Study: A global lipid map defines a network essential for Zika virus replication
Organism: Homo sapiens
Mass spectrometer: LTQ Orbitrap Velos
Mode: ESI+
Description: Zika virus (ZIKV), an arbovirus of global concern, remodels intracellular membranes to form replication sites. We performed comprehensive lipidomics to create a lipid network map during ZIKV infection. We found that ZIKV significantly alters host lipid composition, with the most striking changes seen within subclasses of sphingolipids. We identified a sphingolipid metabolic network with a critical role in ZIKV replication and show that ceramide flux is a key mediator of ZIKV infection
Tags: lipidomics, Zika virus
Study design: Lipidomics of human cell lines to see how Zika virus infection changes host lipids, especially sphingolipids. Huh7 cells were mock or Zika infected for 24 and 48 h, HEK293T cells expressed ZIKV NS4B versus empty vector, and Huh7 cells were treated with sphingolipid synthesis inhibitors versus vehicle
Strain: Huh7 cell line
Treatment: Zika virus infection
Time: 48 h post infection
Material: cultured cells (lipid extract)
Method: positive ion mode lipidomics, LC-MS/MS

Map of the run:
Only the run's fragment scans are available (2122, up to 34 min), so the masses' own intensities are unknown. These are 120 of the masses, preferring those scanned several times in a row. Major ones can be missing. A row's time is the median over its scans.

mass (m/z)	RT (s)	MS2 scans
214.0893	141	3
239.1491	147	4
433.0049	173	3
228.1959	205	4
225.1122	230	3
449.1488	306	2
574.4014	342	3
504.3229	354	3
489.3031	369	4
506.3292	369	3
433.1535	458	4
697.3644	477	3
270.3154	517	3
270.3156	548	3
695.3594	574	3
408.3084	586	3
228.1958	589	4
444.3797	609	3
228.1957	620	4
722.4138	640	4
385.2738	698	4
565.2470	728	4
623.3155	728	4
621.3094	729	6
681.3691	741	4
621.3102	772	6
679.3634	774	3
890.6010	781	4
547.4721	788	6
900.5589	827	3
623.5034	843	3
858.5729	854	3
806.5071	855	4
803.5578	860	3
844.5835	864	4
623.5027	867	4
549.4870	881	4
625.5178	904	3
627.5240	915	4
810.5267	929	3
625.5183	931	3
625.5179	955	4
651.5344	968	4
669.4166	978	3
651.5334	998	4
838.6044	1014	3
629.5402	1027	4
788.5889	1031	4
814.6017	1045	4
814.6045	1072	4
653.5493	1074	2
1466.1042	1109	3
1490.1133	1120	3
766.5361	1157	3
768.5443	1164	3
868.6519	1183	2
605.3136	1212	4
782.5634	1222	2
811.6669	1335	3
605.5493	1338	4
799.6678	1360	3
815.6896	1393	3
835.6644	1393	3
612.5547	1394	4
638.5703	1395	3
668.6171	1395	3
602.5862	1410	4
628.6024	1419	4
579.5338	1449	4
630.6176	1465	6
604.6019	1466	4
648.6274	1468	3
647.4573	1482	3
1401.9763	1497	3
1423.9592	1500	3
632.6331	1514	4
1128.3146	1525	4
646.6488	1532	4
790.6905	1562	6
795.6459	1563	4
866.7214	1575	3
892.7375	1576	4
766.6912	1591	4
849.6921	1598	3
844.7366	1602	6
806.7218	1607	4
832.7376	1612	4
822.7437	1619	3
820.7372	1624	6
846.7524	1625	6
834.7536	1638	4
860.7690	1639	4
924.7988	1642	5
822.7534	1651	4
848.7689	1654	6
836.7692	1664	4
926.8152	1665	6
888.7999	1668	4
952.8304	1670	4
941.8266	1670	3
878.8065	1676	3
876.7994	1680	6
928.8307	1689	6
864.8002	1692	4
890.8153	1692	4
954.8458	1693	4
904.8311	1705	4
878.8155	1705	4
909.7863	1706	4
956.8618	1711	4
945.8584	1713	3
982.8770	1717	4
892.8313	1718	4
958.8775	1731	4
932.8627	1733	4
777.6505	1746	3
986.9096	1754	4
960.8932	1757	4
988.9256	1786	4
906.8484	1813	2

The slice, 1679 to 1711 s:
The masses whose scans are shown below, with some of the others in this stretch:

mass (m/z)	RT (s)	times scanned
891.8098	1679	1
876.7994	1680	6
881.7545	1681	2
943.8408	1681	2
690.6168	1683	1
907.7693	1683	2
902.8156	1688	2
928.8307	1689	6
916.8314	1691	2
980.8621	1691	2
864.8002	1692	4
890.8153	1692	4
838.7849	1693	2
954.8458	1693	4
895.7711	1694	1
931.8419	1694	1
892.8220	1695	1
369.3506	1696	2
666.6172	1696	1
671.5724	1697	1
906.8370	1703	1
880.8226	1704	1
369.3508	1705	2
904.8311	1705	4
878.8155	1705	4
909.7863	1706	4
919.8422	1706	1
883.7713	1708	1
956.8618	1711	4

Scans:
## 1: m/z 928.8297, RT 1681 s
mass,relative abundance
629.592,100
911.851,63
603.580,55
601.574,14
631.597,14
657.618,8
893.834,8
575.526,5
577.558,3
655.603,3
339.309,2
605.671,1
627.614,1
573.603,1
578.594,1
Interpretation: Tentative composition C59H110NO6+. This scan alone may not settle the call.

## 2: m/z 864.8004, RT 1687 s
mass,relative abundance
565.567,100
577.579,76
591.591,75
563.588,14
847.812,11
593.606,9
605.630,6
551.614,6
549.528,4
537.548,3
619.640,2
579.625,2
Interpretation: Composition C54H106NO6+; not identified further. This scan alone may not settle the call.

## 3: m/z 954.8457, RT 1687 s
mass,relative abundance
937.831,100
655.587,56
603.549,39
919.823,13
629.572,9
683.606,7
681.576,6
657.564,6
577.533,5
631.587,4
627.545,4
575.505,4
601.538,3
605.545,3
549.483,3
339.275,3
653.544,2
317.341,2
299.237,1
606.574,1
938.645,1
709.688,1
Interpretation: Tentative composition C61H112NO6+.

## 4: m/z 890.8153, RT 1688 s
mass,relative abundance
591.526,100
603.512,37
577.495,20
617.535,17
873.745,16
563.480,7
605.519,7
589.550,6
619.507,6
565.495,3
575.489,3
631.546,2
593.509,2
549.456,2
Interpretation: Composition C56H108NO6+; not identified further. This scan alone may not settle the call.

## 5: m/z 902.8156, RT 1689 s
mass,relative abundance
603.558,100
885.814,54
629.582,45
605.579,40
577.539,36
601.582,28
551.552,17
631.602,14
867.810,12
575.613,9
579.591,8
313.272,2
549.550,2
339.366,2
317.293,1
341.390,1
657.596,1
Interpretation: Composition C57H108NO6+; not identified further. This scan alone may not settle the call. Confidence 0.93.
Peak formulas, by exact mass:
- 885.814 C57H107NO5+•
- 631.602 C42H79O3+
- 603.558 C39H73NO3+•
- 601.582 C40H75NO2+•
- 575.613 C40H79O+

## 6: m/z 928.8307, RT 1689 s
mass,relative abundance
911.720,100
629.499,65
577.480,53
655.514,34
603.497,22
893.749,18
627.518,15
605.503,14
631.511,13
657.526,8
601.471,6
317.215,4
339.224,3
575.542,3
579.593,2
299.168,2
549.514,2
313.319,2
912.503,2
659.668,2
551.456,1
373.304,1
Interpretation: Tentative composition C59H110NO6+.

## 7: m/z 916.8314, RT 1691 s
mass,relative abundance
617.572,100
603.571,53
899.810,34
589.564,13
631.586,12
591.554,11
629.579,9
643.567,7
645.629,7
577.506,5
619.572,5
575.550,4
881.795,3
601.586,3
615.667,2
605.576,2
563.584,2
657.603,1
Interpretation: Tentative composition C58H110NO6+.
Peak formulas, by exact mass:
- 643.567 C42H75O4+
- 631.586 C38H79O6+
- 617.572 C37H77O6+
- 603.571 C40H75O3+

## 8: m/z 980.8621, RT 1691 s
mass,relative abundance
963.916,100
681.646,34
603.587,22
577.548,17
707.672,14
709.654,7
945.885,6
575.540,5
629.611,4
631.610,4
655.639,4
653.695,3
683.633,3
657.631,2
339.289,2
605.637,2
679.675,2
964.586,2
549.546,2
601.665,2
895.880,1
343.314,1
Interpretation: Tentative composition C63H114NO6+. Some main peaks are unassigned, so the spectrum may be mixed.

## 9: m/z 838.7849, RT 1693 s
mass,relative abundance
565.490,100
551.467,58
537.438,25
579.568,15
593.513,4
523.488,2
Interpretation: Tentative composition C52H104NO6+. Some main peaks are unassigned, so the spectrum may be mixed.

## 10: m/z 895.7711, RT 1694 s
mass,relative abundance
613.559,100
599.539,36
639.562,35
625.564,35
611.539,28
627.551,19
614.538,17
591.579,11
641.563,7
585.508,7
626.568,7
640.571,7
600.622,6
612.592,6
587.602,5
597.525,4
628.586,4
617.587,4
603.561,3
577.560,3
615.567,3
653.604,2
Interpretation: Composition C56H104NaO6+; not identified further. This scan alone may not settle the call.

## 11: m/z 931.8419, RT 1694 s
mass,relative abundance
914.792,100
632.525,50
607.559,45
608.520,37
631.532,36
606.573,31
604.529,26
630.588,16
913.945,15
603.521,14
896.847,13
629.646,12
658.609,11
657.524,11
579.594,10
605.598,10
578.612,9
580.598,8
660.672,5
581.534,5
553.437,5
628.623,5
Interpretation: Tentative composition C58H111N2O6+. Another ion of the same compound would help confirm this.

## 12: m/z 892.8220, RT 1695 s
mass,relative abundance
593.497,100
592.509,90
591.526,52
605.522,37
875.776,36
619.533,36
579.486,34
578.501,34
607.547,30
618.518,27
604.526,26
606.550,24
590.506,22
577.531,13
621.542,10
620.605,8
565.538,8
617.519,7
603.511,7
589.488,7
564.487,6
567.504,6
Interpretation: Composition C56H108NO6+; not identified further. The selected precursor is its M+2 isotope peak.

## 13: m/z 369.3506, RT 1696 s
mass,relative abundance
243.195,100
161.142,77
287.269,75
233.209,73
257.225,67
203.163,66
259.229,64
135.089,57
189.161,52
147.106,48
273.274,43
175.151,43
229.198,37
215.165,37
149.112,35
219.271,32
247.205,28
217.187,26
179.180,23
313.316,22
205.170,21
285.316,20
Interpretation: Tentative composition C27H45+. This scan alone may not settle the call. Some main peaks are unassigned, so the spectrum may be mixed.

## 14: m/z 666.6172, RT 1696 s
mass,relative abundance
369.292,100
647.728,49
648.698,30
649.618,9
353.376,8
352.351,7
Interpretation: Composition C45H80NO2+; not identified further. Another ion of the same compound would help confirm this.

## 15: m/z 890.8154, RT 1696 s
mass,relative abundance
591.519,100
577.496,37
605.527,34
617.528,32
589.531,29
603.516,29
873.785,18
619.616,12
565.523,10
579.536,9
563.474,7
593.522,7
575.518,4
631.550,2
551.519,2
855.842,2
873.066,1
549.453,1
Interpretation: Composition C56H108NO6+; not identified further. This scan alone may not settle the call.

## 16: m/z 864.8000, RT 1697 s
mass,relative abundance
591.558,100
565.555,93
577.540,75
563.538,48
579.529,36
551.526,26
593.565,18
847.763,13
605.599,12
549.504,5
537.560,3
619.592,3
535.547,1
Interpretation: Composition C54H106NO6+; not identified further. Confidence 0.98. Likely class: Glycerolipids. This scan alone may not settle the call.
Peak formulas, by exact mass:
- 565.555 C37H73O3+
- 563.538 C37H71O3+

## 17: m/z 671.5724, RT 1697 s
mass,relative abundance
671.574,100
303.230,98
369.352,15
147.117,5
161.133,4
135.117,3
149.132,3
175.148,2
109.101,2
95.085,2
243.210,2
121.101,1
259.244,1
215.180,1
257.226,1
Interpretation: CE 18:2, C45H76O2, [M+Na]+ (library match).
Peak formulas, by exact mass:
- 671.574 precursor
- 369.352 C27H45+
- 303.230 C18H32NaO2+
- 161.133 C12H17+
- 121.101 C9H13+

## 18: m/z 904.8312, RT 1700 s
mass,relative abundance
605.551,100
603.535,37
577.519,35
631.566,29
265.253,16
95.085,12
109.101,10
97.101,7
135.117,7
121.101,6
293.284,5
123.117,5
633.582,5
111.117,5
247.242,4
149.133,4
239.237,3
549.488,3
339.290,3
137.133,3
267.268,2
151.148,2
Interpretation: Level 3: TG 54:2 | C57H106O6 | [M+NH4]+.
Peak formulas, by exact mass:
- 633.582 C41H77O4+
- 631.566 C41H75O4+
- 605.551 C39H73O4+
- 603.535 C39H71O4+
- 577.519 C37H69O4+
- 293.284 C20H37O+
- 265.253 C18H33O+
- 247.242 C18H31+
- 135.117 C10H15+
- 123.117 C9H15+
- 121.101 C9H13+
- 111.117 C8H15+
- 109.101 C8H13+
- 97.101 C7H13+
- 95.085 C7H11+

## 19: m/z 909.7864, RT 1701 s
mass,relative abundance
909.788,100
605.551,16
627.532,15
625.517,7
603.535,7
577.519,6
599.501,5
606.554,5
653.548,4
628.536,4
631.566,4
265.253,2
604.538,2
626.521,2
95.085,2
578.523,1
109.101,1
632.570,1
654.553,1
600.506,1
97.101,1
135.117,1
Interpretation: Elutes with scan 18, and the two masses fit one molecule, C57H106O6, as [M+NH4]+ there and [M+Na]+ here. That would make the ion C57H106NaO6+.
Peak formulas, by exact mass:
- 909.788 precursor
- 653.548 C41H74NaO4+
- 625.517 C39H70NaO4+
- 605.551 C39H73O4+
- 577.519 C37H69O4+
- 265.253 C18H33O+
- 135.117 C10H15+
- 109.101 C8H13+
- 97.101 C7H13+
- 95.085 C7H11+

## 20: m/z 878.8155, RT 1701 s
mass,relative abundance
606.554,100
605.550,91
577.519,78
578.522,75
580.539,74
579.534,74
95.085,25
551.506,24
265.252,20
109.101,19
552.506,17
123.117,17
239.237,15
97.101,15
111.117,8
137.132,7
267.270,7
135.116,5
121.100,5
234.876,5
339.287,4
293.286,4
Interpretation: triacylglycerol; TG 52:1; C55H104O6; [M+NH4]+.
Peak formulas, by exact mass:
- 605.550 C39H73O4+
- 579.534 C37H71O4+
- 577.519 C37H69O4+
- 265.252 C18H33O+
- 239.237 C16H31O+
- 137.132 C10H17+
- 135.116 C10H15+
- 123.117 C9H15+
- 121.100 C9H13+
- 111.117 C8H15+
- 109.101 C8H13+
- 97.101 C7H13+
- 95.085 C7H11+

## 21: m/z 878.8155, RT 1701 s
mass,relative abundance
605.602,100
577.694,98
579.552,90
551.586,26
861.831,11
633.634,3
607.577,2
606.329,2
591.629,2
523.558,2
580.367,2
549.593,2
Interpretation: Composition C55H108NO6+; not identified further. This scan alone may not settle the call.

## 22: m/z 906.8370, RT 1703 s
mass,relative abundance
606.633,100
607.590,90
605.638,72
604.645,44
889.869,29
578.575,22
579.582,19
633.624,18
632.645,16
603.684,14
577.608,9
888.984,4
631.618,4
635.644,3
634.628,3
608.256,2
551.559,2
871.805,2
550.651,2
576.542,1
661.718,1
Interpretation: Composition C57H110NO6+; not identified further. The selected precursor is its M+2 isotope peak.

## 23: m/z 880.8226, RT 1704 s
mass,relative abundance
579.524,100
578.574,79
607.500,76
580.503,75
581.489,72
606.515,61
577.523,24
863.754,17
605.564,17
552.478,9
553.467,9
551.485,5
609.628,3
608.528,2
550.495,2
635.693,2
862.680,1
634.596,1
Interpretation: Composition C55H108NO6+; not identified further. The selected precursor is its M+2 isotope peak.

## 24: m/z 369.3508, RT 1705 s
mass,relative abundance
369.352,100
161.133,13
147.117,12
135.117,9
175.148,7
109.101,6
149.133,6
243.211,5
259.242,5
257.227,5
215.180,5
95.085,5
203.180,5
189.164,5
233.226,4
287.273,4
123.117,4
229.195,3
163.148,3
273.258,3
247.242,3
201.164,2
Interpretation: Composition C27H45+; not identified further. Confidence 1.00.
Peak formulas, by exact mass:
- 369.352 precursor
- 287.273 C21H35+
- 273.258 C20H33+
- 259.242 C19H31+
- 257.227 C19H29+
- 247.242 C18H31+
- 243.211 C18H27+
- 233.226 C17H29+
- 229.195 C17H25+
- 215.180 C16H23+
- 203.180 C15H23+
- 201.164 C15H21+
- 189.164 C14H21+
- 175.148 C13H19+
- 163.148 C12H19+
- 161.133 C12H17+
- 149.133 C11H17+
- 147.117 C11H15+
- 135.117 C10H15+
- 123.117 C9H15+
- 109.101 C8H13+
- 95.085 C7H11+

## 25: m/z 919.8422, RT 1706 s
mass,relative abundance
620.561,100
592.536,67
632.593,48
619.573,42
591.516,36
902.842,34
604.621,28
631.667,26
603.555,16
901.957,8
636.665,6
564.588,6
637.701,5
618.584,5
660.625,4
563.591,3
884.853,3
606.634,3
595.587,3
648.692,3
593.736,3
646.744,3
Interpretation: Tentative composition C57H111N2O6+. Another ion of the same compound would help confirm this.

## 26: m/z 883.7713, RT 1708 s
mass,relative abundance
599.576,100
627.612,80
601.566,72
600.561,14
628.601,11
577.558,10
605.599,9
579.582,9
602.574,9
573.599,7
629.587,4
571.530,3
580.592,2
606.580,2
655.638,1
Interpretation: Appears at about the same time as scan 20, and the two masses fit one molecule, C55H104O6, as [M+NH4]+ there and [M+Na]+ here. That would make the ion C55H104NaO6+.

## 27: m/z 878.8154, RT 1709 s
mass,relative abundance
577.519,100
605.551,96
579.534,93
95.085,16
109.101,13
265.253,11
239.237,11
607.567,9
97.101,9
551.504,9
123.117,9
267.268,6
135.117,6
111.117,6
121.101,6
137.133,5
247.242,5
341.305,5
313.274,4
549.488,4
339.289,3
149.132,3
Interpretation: Level 3: TG 52:1 | C55H104O6 | [M+NH4]+. Only the total of carbons and double bonds is known.
Peak formulas, by exact mass:
- 607.567 C39H75O4+
- 605.551 C39H73O4+
- 579.534 C37H71O4+
- 577.519 C37H69O4+
- 551.504 C35H67O4+
- 341.305 C21H41O3+
- 313.274 C19H37O3+
- 267.268 C18H35O+
- 265.253 C18H33O+
- 247.242 C18H31+
- 239.237 C16H31O+
- 137.133 C10H17+
- 135.117 C10H15+
- 123.117 C9H15+
- 121.101 C9H13+
- 111.117 C8H15+
- 109.101 C8H13+
- 97.101 C7H13+
- 95.085 C7H11+

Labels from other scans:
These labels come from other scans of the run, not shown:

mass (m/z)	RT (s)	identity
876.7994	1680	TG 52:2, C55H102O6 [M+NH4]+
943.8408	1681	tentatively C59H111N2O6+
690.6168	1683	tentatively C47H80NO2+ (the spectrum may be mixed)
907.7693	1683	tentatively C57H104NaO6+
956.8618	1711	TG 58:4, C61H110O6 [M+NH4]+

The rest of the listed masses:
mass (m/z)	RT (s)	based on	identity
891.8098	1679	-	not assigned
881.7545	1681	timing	probably [M+Na]+ of the molecule that gives 876.7994 (TG 52:2)
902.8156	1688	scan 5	probably C57H108NO6+
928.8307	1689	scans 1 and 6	tentatively C59H110NO6+
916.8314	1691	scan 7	tentatively C58H110NO6+
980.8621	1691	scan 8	tentatively C63H114NO6+ (the spectrum may be mixed)
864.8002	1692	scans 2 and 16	probably C54H106NO6+
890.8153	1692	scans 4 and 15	probably C56H108NO6+
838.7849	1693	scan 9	tentatively C52H104NO6+ (the spectrum may be mixed)
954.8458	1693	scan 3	tentatively C61H112NO6+
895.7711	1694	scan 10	probably C56H104NaO6+
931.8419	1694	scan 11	tentatively C58H111N2O6+
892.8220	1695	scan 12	perhaps an isotope peak of C56H108NO6+
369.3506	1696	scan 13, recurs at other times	tentatively C27H45+ (the spectrum may be mixed) (perhaps background, or a peak's tail)
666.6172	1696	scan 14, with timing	probably [M+NH4]+ of the molecule that gives 671.5724 (putatively CE 18:2)
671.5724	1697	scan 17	putatively CE 18:2, C45H76O2 [M+Na]+
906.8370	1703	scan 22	perhaps an isotope peak of C57H110NO6+
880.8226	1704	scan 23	perhaps an isotope peak of C55H108NO6+
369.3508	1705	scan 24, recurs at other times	C27H45+ (perhaps background, or a peak's tail)
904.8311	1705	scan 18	TG 54:2, C57H106O6 [M+NH4]+
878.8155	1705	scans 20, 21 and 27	TG 52:1, C55H104O6 [M+NH4]+
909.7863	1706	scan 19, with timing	probably [M+Na]+ of the molecule that gives 904.8311 (TG 54:2)
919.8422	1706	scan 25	tentatively C57H111N2O6+
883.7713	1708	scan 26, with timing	probably [M+Na]+ of the molecule that gives 878.8155 (TG 52:1)

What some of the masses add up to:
- At 1680 s, 2 masses probably come from one molecule, TG 52:2 (C55H102O6): 876.7994 [M+NH4]+ and 881.7545 [M+Na]+.
- At 1697 s, 2 masses probably come from one molecule, putatively CE 18:2 (C45H76O2): 671.5724 [M+Na]+ and 666.6172 [M+NH4]+.
- At 1705 s, 2 masses probably come from one molecule, TG 54:2 (C57H106O6): 904.8311 [M+NH4]+ and 909.7863 [M+Na]+.
- At 1705 s, 2 masses probably come from one molecule, TG 52:1 (C55H104O6): 878.8155 [M+NH4]+ and 883.7713 [M+Na]+.